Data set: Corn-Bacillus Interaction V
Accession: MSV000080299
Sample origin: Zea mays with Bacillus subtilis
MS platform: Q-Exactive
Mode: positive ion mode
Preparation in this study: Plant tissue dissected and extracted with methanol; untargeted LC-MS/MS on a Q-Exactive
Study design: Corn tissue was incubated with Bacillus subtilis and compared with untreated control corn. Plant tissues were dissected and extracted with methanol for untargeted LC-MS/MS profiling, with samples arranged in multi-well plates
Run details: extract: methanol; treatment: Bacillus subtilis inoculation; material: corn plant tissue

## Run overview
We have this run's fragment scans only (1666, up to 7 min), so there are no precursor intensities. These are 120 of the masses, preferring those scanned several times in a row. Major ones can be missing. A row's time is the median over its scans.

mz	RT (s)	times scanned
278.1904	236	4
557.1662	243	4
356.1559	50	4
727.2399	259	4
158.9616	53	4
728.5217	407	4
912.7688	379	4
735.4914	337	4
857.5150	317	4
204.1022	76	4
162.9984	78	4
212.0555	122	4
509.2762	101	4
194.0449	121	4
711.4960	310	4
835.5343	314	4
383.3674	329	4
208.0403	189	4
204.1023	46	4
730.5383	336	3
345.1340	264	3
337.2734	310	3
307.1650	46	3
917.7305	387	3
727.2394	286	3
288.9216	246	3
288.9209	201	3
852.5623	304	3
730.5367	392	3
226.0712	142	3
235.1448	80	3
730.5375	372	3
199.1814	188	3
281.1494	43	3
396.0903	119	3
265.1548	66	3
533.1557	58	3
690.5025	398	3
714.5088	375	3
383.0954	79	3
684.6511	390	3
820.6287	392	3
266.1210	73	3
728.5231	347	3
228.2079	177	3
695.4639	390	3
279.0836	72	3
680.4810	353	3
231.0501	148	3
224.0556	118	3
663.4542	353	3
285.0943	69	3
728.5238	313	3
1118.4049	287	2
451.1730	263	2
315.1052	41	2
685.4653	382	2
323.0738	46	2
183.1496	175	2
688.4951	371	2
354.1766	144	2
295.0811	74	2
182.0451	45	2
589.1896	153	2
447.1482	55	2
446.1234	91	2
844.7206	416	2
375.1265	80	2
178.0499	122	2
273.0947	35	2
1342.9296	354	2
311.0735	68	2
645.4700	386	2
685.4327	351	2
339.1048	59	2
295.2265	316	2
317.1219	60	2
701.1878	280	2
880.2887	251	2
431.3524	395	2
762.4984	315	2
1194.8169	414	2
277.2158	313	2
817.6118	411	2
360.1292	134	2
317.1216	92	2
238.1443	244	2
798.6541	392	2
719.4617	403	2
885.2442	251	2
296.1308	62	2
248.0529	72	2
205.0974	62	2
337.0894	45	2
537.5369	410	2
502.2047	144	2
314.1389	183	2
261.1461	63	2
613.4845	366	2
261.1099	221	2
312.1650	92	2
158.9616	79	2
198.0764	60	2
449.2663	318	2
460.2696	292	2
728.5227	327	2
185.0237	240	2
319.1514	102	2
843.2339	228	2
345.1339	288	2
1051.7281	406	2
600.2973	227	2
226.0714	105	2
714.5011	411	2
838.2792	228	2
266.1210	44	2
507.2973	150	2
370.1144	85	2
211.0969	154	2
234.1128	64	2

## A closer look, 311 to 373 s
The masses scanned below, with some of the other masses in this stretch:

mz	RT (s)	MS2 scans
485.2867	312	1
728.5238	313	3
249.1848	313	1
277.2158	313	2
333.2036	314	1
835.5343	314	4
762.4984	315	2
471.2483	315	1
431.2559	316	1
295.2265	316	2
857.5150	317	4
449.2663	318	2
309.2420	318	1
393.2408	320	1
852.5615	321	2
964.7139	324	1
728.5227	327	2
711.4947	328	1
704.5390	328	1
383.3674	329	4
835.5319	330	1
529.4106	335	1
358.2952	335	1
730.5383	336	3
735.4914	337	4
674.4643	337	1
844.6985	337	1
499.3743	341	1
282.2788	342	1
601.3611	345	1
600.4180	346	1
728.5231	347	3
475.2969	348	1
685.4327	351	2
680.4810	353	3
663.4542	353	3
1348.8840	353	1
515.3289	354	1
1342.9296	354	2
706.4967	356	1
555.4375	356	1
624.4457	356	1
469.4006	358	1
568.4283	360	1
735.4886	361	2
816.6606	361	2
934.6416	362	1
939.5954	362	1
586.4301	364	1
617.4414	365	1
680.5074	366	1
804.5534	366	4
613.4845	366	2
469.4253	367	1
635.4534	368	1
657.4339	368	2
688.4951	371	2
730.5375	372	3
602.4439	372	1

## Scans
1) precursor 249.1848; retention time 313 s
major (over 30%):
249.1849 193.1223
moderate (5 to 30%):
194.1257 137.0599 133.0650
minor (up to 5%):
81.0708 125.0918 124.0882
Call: Ion formula C16H25O2+; adduct and structure open. May be an in-source fragment.
Assigned peaks: 249.1849 C16H25O2+ (precursor) | 193.1223 C12H17O2+ | 137.0599 C8H9O2+ | 133.0650 C9H9O+ | 81.0708 C6H9+

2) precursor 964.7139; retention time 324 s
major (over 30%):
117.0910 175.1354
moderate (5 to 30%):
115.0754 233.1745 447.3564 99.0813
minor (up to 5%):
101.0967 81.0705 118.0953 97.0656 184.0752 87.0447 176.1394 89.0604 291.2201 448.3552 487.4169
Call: Ion formula C48H102NO17+; adduct and structure open.
Assigned peaks: 233.1745 C12H25O4+ | 175.1354 C12H17N+• | 117.0910 C6H13O2+ | 115.0754 C6H11O2+ | 99.0813 C6H11O+

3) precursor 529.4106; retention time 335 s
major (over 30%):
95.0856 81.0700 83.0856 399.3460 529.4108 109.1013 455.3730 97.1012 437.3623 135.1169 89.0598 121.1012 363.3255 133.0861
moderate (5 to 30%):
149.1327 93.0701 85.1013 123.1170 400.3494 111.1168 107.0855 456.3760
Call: Best ion formula, uncertain: C30H57O7+.
Assigned peaks: 529.4108 C30H57O7+ (precursor) | 455.3730 C27H51O5+ | 437.3623 C27H49O4+ | 399.3460 C24H47O4+ | 363.3255 C24H43O2+ | 149.1327 C11H17+ | 135.1169 C10H15+ | 123.1170 C9H15+ | 121.1012 C9H13+ | 111.1168 C8H15+ | 109.1013 C8H13+ | 107.0855 C8H11+ | 97.1012 C7H13+ | 95.0856 C7H11+ | 93.0701 C7H9+ | 85.1013 C6H13+ | 83.0856 C6H11+ | 81.0700 C6H9+

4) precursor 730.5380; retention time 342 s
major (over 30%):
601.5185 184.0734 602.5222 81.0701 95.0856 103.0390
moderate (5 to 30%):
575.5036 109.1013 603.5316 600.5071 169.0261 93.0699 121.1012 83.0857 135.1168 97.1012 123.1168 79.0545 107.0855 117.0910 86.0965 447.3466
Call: Ion formula C40H77NO8P+; adduct and structure open. Class: Glycerophospholipids.
Assigned peaks: 601.5185 C39H69O4+ | 575.5036 C37H67O4+ | 447.3466 C28H47O4+ | 184.0734 C5H15NO4P+ | 169.0261 C4H10O5P+ | 135.1168 C10H15+ | 123.1168 C9H15+ | 121.1012 C9H13+ | 117.0910 C6H13O2+ | 109.1013 C8H13+ | 107.0855 C8H11+ | 103.0390 C4H7O3+ | 97.1012 C7H13+ | 95.0856 C7H11+ | 93.0699 C7H9+ | 86.0965 C5H12N+ | 83.0857 C6H11+ | 81.0701 C6H9+ | 79.0545 C6H7+

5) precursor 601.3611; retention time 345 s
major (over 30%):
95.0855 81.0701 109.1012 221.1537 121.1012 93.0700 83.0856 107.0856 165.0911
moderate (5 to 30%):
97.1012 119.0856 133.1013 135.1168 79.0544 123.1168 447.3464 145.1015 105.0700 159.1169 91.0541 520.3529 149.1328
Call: By mass alone: 159.1169 C12H15+, 149.1328 C11H17+, 145.1015 C11H13+, 135.1168 C10H15+, 133.1013 C10H13+, 123.1168 C9H15+, 121.1012 C9H13+, 119.0856 C9H11+, 109.1012 C8H13+, 107.0856 C8H11+, 105.0700 C8H9+, 97.1012 C7H13+, 95.0855 C7H11+, 93.0700 C7H9+, 91.0541 C7H7+, 83.0856 C6H11+, 81.0701 C6H9+, 79.0544 C6H7+. Formula candidates: C31H53O11+, score 0.14.

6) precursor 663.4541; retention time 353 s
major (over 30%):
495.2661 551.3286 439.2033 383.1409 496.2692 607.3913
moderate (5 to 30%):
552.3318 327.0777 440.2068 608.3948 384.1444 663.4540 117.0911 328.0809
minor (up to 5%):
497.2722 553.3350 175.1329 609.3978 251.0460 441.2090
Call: [M+H]+ of Tris(2,4-di-tert-butylphenyl)phosphate (C42H63O4P); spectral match. c1(OP(=O)(Oc2ccc(C(C)(C)C)cc2C(C)(C)C)Oc2ccc(C(C)(C)C)cc2C(C)(C)C)ccc(C(C)(C)C)cc1C(C)(C)C.
Assigned peaks: 663.4540 C42H64O4P+ (precursor) | 607.3913 C38H56O4P+ | 551.3286 C34H48O4P+ | 495.2661 C30H40O4P+ | 439.2033 C26H32O4P+ | 383.1409 C22H24O4P+ | 327.0777 C18H16O4P+

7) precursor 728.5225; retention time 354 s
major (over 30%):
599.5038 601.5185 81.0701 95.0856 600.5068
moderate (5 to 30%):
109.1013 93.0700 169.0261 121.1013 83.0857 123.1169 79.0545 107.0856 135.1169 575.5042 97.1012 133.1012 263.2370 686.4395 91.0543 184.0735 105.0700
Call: Best ion formula, uncertain: C40H75NO8P+.
Assigned peaks: 601.5185 C39H69O4+ | 599.5038 C39H67O4+ | 575.5042 C37H67O4+ | 263.2370 C18H31O+ | 184.0735 C5H15NO4P+ | 169.0261 C4H10O5P+ | 135.1169 C10H15+ | 133.1012 C10H13+ | 123.1169 C9H15+ | 121.1013 C9H13+ | 109.1013 C8H13+ | 107.0856 C8H11+ | 105.0700 C8H9+ | 97.1012 C7H13+ | 95.0856 C7H11+ | 93.0700 C7H9+ | 91.0543 C7H7+ | 83.0857 C6H11+ | 81.0701 C6H9+ | 79.0545 C6H7+

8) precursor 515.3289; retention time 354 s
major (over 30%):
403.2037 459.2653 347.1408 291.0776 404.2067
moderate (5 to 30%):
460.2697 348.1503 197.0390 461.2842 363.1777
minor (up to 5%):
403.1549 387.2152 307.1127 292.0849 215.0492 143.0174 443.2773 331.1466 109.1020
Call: Ion C31H48O4P+, likely [M+H]+ of C31H47O4P; structure open.
Structure candidates for C31H47O4P [M+H]+, most likely first: CC(=O)CP(=O)(Oc1ccc(C(C)(C)C)cc1C(C)(C)C)Oc1ccc(C(C)(C)C)cc1C(C)(C)C (in silico): 6% | CC(C)(C)c1cc2c(c(C(C)(C)C)c1)OP(=O)(O)Oc1c(cc(C(C)(C)C)cc1C(C)(C)C)CCC2: 6% | not listed: 88%
Assigned peaks: 459.2653 C27H40O4P+ | 403.2037 C23H32O4P+ | 348.1503 C19H25O4P+• | 347.1408 C19H24O4P+ | 291.0776 C15H16O4P+

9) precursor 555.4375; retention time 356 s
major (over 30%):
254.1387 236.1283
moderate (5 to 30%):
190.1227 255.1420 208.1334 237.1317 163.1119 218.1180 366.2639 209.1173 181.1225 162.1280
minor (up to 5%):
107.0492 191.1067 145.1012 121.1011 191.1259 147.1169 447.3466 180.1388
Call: Best ion formula, uncertain: C31H59N2O6+.
Assigned peaks: 366.2639 C21H36NO4+ | 254.1387 C13H20NO4+ | 236.1283 C13H18NO3+ | 218.1180 C13H16NO2+ | 209.1173 C12H17O3+ | 208.1334 C12H18NO2+ | 190.1227 C12H16NO+ | 181.1225 C11H17O2+ | 163.1119 C11H15O+ | 162.1280 C11H16N+ | 107.0492 C7H7O+

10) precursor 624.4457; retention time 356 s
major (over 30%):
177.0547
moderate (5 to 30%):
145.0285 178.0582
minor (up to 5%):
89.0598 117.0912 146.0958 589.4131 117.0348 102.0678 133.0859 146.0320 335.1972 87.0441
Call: Ion C35H62NO8+, likely [M+NH4]+ of C35H58O8; structure open. Class: Cinnamic acids and derivatives.
Structure candidates for C35H58O8 [M+NH4]+, most likely first: COc1cc(C=CC(=O)OCC(O)COC(=O)CCCCCCCCCCCCCCCCCCCCCO)ccc1O (in silico): 11% | COc1cc(C=CC(=O)OCCCCCCCCCCCCCCCCCCCCCC(=O)OCC(O)CO)ccc1O (in silico): 5% | not listed: 84%
Assigned peaks: 177.0547 C10H9O3+ | 145.0285 C9H5O2+

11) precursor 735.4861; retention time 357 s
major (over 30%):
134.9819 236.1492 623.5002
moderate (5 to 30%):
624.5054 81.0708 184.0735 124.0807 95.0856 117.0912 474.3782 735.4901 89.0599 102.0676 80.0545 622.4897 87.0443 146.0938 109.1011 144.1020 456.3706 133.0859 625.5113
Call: Best ion formula, uncertain: C40H71NaO8P+. What was isolated is the M+2 isotope of that ion.

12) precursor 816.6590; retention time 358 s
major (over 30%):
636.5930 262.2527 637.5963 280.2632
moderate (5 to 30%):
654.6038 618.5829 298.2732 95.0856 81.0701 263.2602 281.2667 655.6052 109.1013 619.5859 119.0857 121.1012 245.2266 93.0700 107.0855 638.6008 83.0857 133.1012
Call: Ion C46H90NO10+, likely [M+H]+ of C46H89NO10; structure open.
Assigned peaks: 655.6052 C44H79O3+ | 654.6038 C40H80NO5+ | 636.5930 C40H78NO4+ | 618.5829 C40H76NO3+ | 298.2732 C18H36NO2+ | 280.2632 C18H34NO+ | 262.2527 C18H32N+ | 245.2266 C18H29+ | 133.1012 C10H13+ | 121.1012 C9H13+ | 119.0857 C9H11+ | 109.1013 C8H13+ | 107.0855 C8H11+ | 95.0856 C7H11+ | 93.0700 C7H9+ | 83.0857 C6H11+ | 81.0701 C6H9+

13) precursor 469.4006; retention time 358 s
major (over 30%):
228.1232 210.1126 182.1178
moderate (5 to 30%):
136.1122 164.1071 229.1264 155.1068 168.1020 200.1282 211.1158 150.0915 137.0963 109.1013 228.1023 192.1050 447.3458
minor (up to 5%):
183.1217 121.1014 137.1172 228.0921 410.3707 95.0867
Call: Formula candidates: C27H53N2O4+, score 0.57. If right, neutral C27H52N2O4, [M+H]+. Assuming C27H53N2O4+: fragment formulas: 228.1232 C11H18NO4+, 210.1126 C11H16NO3+, 200.1282 C10H18NO3+, 182.1178 C10H16NO2+, 168.1020 C9H14NO2+, 164.1071 C10H14NO+, 155.1068 C9H15O2+, 150.0915 C9H12NO+, 137.0963 C9H13O+, 136.1122 C9H14N+, 121.1014 C9H13+, 109.1013 C8H13+.

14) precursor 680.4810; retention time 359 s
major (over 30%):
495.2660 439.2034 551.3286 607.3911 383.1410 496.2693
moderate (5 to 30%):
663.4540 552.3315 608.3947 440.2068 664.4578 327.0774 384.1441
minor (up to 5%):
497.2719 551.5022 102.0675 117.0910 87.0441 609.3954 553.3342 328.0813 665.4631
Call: Elutes with scan 6, and together they fit one molecule, C42H63O4P, as [M+H]+ there and [M+NH4]+ here. [M+NH4]+ of C42H63O4P, probably Tris(2,4-di-tert-butylphenyl)phosphate, CC(C)(C)c1ccc(OP(=O)(Oc2ccc(C(C)(C)C)cc2C(C)(C)C)Oc2ccc(C(C)(C)C)cc2C(C)(C)C)c(C(C)(C)C)c1. Class: Organic phosphoric acids and derivatives.
Structure candidates for C42H63O4P [M+NH4]+, most likely first: Tris(2,4-di-tert-butylphenyl)phosphate, CC(C)(C)c1ccc(OP(=O)(Oc2ccc(C(C)(C)C)cc2C(C)(C)C)Oc2ccc(C(C)(C)C)cc2C(C)(C)C)c(C(C)(C)C)c1: 85% | not listed: 15%
Assigned peaks: 663.4540 C42H64O4P+ | 607.3911 C38H56O4P+ | 551.3286 C34H48O4P+ | 495.2660 C30H40O4P+ | 439.2034 C26H32O4P+ | 383.1410 C22H24O4P+ | 327.0774 C18H16O4P+

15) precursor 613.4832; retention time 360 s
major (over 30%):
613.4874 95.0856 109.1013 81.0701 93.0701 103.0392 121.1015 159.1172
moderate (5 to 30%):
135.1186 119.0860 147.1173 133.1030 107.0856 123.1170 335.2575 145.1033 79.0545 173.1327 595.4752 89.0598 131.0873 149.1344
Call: Level 3: C39H64O5 | [M+H]+ | DG 18:3_18:3 or isomer. Chain lengths come from the fragments; sn-positions and double-bond positions are open. Compound class: diacylglycerol.
Assigned peaks: 613.4874 C39H65O5+ (precursor) | 173.1327 C13H17+ | 159.1172 C12H15+ | 147.1173 C11H15+ | 123.1170 C9H15+ | 121.1015 C9H13+ | 119.0860 C9H11+ | 109.1013 C8H13+ | 107.0856 C8H11+ | 95.0856 C7H11+ | 93.0701 C7H9+ | 81.0701 C6H9+ | 79.0545 C6H7+

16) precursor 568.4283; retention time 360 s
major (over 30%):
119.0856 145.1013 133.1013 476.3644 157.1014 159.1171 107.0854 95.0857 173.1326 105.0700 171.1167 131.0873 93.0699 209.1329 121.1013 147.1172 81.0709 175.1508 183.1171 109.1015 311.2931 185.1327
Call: By mass alone: 173.1326 C13H17+, 171.1167 C13H15+, 159.1171 C12H15+, 157.1014 C12H13+, 147.1172 C11H15+, 145.1013 C11H13+, 133.1013 C10H13+, 121.1013 C9H13+, 119.0856 C9H11+, 109.1015 C8H13+, 107.0854 C8H11+, 105.0700 C8H9+, 95.0857 C7H11+, 93.0699 C7H9+.

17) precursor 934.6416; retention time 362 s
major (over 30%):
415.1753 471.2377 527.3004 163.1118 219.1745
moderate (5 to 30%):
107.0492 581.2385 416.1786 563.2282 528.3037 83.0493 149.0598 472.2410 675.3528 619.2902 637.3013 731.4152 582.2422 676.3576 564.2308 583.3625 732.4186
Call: [M+NH4]+ of C56H84O10, probably CC(C)(C)c1cc(CCC(=O)OCC(CO)(COC(=O)CCc2cc(C(C)(C)C)c(O)c(C(C)(C)C)c2)COC(=O)CCc2cc(C(C)(C)C)c(O)c(C(C)(C)C)c2)cc(C(C)(C)C)c1O.
Structure candidates for C56H84O10 [M+NH4]+, most likely first: CC(C)(C)c1cc(CCC(=O)OCC(CO)(COC(=O)CCc2cc(C(C)(C)C)c(O)c(C(C)(C)C)c2)COC(=O)CCc2cc(C(C)(C)C)c(O)c(C(C)(C)C)c2)cc(C(C)(C)C)c1O: 75% | not listed: 25%
Assigned peaks: 637.3013 C36H45O10+ | 583.3625 C35H51O7+ | 581.2385 C32H37O10+ | 527.3004 C31H43O7+ | 471.2377 C27H35O7+ | 415.1753 C23H27O7+ | 219.1745 C15H23O+ (piece *Cc1cc(C(C)(C)C)c(O)c(C(C)(C)C)c1) | 163.1118 C11H15O+ | 149.0598 C9H9O2+ | 107.0492 C7H7O+ hydroxybenzyl | 83.0493 C5H7O+

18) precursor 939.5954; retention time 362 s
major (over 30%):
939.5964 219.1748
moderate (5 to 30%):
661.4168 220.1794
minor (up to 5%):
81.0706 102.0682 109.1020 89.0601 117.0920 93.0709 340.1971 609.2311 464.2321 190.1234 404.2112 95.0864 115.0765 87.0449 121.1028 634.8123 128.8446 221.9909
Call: Comes out with scan 17, and the two masses fit one molecule, C56H84O10, as [M+NH4]+ there and [M+Na]+ here. The ion is then C56H84NaO10+.
Structure candidates for C56H84O10 [M+Na]+, most likely first: CC(C)(C)c1cc(CCC(=O)OCC(CO)(COC(=O)CCc2cc(C(C)(C)C)c(O)c(C(C)(C)C)c2)COC(=O)CCc2cc(C(C)(C)C)c(O)c(C(C)(C)C)c2)cc(C(C)(C)C)c1O: 34% | not listed: 66%
Assigned peaks: 939.5964 C56H84NaO10+ (precursor) | 219.1748 C15H23O+ | 117.0920 C6H13O2+ | 109.1020 C8H13+ | 95.0864 C7H11+ | 93.0709 C7H9+ | 87.0449 C4H7O2+ | 81.0706 C6H9+

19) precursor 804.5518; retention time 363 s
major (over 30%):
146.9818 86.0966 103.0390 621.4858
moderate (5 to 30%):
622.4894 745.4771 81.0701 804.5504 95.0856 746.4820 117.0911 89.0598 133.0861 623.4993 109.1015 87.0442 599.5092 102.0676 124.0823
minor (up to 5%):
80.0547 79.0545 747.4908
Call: Tentatively the lipid PC 36:4 (C44H80NO8P, [M+Na]+).
Assigned peaks: 804.5504 C44H80NNaO8P+ (precursor) | 747.4908 C41H73NaO8P+ | 745.4771 C41H71NaO8P+ | 146.9818 C2H5NaO4P+ | 117.0911 C6H13O2+ | 109.1015 C8H13+ | 103.0390 C4H7O3+ | 95.0856 C7H11+ | 87.0442 C4H7O2+ | 86.0966 C5H12N+ | 81.0701 C6H9+ | 79.0545 C6H7+

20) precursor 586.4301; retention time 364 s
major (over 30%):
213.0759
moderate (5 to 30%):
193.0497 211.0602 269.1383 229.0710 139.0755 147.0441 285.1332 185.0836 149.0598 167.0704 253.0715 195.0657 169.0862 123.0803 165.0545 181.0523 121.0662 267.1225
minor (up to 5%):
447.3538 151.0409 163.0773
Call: Best ion formula, uncertain: C32H60NO8+.
Assigned peaks: 285.1332 C14H21O6+ | 269.1383 C14H21O5+ | 267.1225 C14H19O5+ | 253.0715 C12H13O6+ | 229.0710 C10H13O6+ | 213.0759 C10H13O5+ | 211.0602 C10H11O5+ | 195.0657 C10H11O4+ | 193.0497 C10H9O4+ | 185.0836 C12H11NO+• | 169.0862 C9H13O3+ | 167.0704 C9H11O3+ | 165.0545 C9H9O3+ | 149.0598 C9H9O2+ | 147.0441 C9H7O2+ | 139.0755 C8H11O2+ | 123.0803 C8H11O+

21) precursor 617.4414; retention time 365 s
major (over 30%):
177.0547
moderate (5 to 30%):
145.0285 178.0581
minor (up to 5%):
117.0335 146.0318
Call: Tentatively COc1cc(C=CC(=O)OCC2COC(=O)CCCCCCCCCCCCCCCCCCCCCCCO2)ccc1O or a related isomer (C37H60O7, [M+H]+).
Structure candidates, most likely first: COc1cc(C=CC(=O)OCC2COC(=O)CCCCCCCCCCCCCCCCCCCCCCCO2)ccc1O as [M+H]+: 32% | COc1cc(C=CC(=O)OCCCCCCCCCCCCCCCCCCCCCCCC(=O)OCC(O)CO)ccc1O as [M+H-H2O]+: 9% | not listed: 59%
Assigned peaks: 177.0547 C10H9O3+ | 145.0285 C9H5O2+

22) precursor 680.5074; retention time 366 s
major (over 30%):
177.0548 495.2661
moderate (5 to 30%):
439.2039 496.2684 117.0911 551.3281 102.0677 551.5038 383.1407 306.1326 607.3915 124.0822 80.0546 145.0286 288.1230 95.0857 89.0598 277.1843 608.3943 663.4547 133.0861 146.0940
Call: Best ion formula, uncertain: C39H70NO8+. This scan alone may not settle the call.
Assigned peaks: 551.5038 C35H67O4+ | 306.1326 C16H20NO5+ | 288.1230 C16H18NO4+ | 177.0548 C10H9O3+ | 145.0286 C9H5O2+ | 117.0911 C6H13O2+ | 95.0857 C7H11+

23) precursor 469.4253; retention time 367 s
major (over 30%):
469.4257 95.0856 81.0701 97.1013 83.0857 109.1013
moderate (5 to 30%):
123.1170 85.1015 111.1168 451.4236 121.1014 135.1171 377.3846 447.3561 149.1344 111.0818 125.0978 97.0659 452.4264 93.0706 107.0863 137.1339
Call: Tentatively the lipid MG 26:1 (C29H56O4, [M+H]+).
Assigned peaks: 469.4257 C29H57O4+ (precursor) | 135.1171 C10H15+ | 123.1170 C9H15+ | 121.1014 C9H13+ | 111.1168 C8H15+ | 109.1013 C8H13+ | 107.0863 C8H11+ | 97.1013 C7H13+ | 95.0856 C7H11+ | 93.0706 C7H9+ | 85.1015 C6H13+ | 83.0857 C6H11+ | 81.0701 C6H9+

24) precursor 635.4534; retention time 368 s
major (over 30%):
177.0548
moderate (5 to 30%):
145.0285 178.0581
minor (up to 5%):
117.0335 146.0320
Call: Tentatively COc1cc(C=CC(=O)OCCCCCCCCCCCCCCCCCCCCCCCC(=O)OCC(O)CO)ccc1O or a related isomer (C37H62O8, [M+H]+).
Structure candidates for C37H62O8 [M+H]+, most likely first: COc1cc(C=CC(=O)OCCCCCCCCCCCCCCCCCCCCCCCC(=O)OCC(O)CO)ccc1O: 24% | COc1cc(C=CC(=O)OCC(O)COC(=O)CCCCCCCCCCCCCCCCCCCCCCCO)ccc1O (in silico): 3% | not listed: 73%
Assigned peaks: 177.0548 C10H9O3+ | 145.0285 C9H5O2+

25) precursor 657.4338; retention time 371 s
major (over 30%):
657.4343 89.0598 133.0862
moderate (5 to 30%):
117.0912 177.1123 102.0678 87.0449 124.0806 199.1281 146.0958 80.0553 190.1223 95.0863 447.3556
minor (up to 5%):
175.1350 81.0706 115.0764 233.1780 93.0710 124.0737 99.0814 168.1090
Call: Elutes with scan 24, and the two masses fit one molecule, C37H62O8, as [M+H]+ there and [M+Na]+ here. Tentatively COc1cc(C=CC(=O)OCCCCCCCCCCCCCCCCCCCCCCCC(=O)OCC(O)CO)ccc1O or a related isomer (C37H62O8, [M+Na]+). Class: Cinnamic acids and derivatives. Another ion of the same compound would help confirm this.
Assigned peaks: 657.4343 C37H62NaO8+ (precursor) | 117.0912 C6H13O2+ | 99.0814 C6H11O+ | 95.0863 C7H11+ | 87.0449 C4H7O2+ | 81.0706 C6H9+

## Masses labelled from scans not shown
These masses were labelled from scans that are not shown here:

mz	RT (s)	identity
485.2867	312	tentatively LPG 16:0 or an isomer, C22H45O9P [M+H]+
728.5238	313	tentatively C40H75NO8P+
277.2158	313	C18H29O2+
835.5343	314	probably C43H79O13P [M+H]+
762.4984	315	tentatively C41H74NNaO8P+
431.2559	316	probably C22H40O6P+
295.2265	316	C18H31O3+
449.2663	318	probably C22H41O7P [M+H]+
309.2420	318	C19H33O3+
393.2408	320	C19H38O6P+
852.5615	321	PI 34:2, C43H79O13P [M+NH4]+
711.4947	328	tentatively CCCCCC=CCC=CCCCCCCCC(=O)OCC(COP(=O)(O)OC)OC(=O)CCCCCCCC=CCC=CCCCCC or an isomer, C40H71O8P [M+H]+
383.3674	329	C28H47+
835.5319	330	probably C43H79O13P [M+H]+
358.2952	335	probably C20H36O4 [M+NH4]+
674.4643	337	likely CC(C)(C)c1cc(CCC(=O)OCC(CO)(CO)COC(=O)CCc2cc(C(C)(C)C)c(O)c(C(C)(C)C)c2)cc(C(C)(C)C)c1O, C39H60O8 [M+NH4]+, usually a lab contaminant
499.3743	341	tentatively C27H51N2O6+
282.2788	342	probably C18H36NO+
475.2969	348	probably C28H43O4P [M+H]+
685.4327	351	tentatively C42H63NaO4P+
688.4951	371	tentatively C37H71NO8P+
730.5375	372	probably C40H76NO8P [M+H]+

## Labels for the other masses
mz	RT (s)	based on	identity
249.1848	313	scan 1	C16H25O2+
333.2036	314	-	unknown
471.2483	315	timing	probably [M+Na]+ of the molecule that gives 449.2663 (C22H41O7P)
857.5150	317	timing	probably [M+Na]+ of the molecule that gives 852.5615 (PI 34:2)
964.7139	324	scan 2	C48H102NO17+
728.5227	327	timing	probably [M+NH4]+ of the molecule that gives 711.4947 (C40H71O8P)
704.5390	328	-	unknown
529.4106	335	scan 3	tentatively C30H57O7+
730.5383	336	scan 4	C40H77NO8P+
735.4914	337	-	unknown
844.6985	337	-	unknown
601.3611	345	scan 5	unknown
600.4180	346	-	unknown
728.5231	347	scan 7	tentatively C40H75NO8P+
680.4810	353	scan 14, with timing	probably [M+NH4]+ of the molecule that gives 663.4542 (putatively Tris(2,4-di-tert-butylphenyl)phosphate), usually a lab contaminant
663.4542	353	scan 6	putatively Tris(2,4-di-tert-butylphenyl)phosphate, C42H63O4P [M+H]+, usually a lab contaminant
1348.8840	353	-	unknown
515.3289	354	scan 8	probably C31H47O4P [M+H]+
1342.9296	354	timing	probably [2M+NH4]+ of the molecule that gives 663.4542 (putatively Tris(2,4-di-tert-butylphenyl)phosphate), usually a lab contaminant
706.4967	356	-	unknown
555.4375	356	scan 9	tentatively C31H59N2O6+
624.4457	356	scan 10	probably C35H58O8 [M+NH4]+
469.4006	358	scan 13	unknown
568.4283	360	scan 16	unknown
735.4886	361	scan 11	perhaps an isotope peak of C40H71NaO8P+
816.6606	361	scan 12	probably C46H89NO10 [M+H]+
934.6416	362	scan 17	likely CC(C)(C)c1cc(CCC(=O)OCC(CO)(COC(=O)CCc2cc(C(C)(C)C)c(O)c(C(C)(C)C)c2)COC(=O)CCc2cc(C(C)(C)C)c(O)c(C(C)(C)C)c2)cc(C(C)(C)C)c1O, C56H84O10 [M+NH4]+, usually a lab contaminant
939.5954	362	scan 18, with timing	probably [M+Na]+ of the molecule that gives 934.6416 (C56H84O10), usually a lab contaminant
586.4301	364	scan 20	tentatively C32H60NO8+
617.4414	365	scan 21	tentatively COc1cc(C=CC(=O)OCC2COC(=O)CCCCCCCCCCCCCCCCCCCCCCCO2)ccc1O or an isomer, C37H60O7 [M+H]+
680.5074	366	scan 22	tentatively C39H70NO8+
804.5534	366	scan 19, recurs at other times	tentatively PC 36:4, C44H80NO8P [M+Na]+ (perhaps background, or a peak's tail)
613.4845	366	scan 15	tentatively DG 18:3_18:3 or an isomer, C39H64O5 [M+H]+
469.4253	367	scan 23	tentatively MG 26:1, C29H56O4 [M+H]+
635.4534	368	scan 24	tentatively COc1cc(C=CC(=O)OCCCCCCCCCCCCCCCCCCCCCCCC(=O)OCC(O)CO)ccc1O or an isomer, C37H62O8 [M+H]+
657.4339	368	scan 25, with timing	probably [M+Na]+ of the molecule that gives 635.4534 (C37H62O8)
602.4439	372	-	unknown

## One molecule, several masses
- At 318 s, 2 masses probably come from one molecule, C22H41O7P: 449.2663 [M+H]+ and 471.2483 [M+Na]+.
- At 321 s, 2 masses probably come from one molecule, PI 34:2 (C43H79O13P): 852.5615 [M+NH4]+ and 857.5150 [M+Na]+.
- At 328 s, 2 masses probably come from one molecule, tentatively CCCCCC=CCC=CCCCCCCCC(=O)OCC(COP(=O)(O)OC)OC(=O)CCCCCCCC=CCC=CCCCCC or an isomer (C40H71O8P): 711.4947 [M+H]+ and 728.5227 [M+NH4]+.
- At 353 s, 3 masses probably come from one molecule, putatively Tris(2,4-di-tert-butylphenyl)phosphate (C42H63O4P), usually a lab contaminant: 663.4542 [M+H]+, 680.4810 [M+NH4]+ and 1342.9296 [2M+NH4]+.
- At 362 s, 2 masses probably come from one molecule, likely CC(C)(C)c1cc(CCC(=O)OCC(CO)(COC(=O)CCc2cc(C(C)(C)C)c(O)c(C(C)(C)C)c2)COC(=O)CCc2cc(C(C)(C)C)c(O)c(C(C)(C)C)c2)cc(C(C)(C)C)c1O (C56H84O10), usually a lab contaminant: 934.6416 [M+NH4]+ and 939.5954 [M+Na]+.
- At 368 s, 2 masses probably come from one molecule, tentatively COc1cc(C=CC(=O)OCCCCCCCCCCCCCCCCCCCCCCCC(=O)OCC(O)CO)ccc1O or an isomer (C37H62O8): 635.4534 [M+H]+ and 657.4339 [M+Na]+.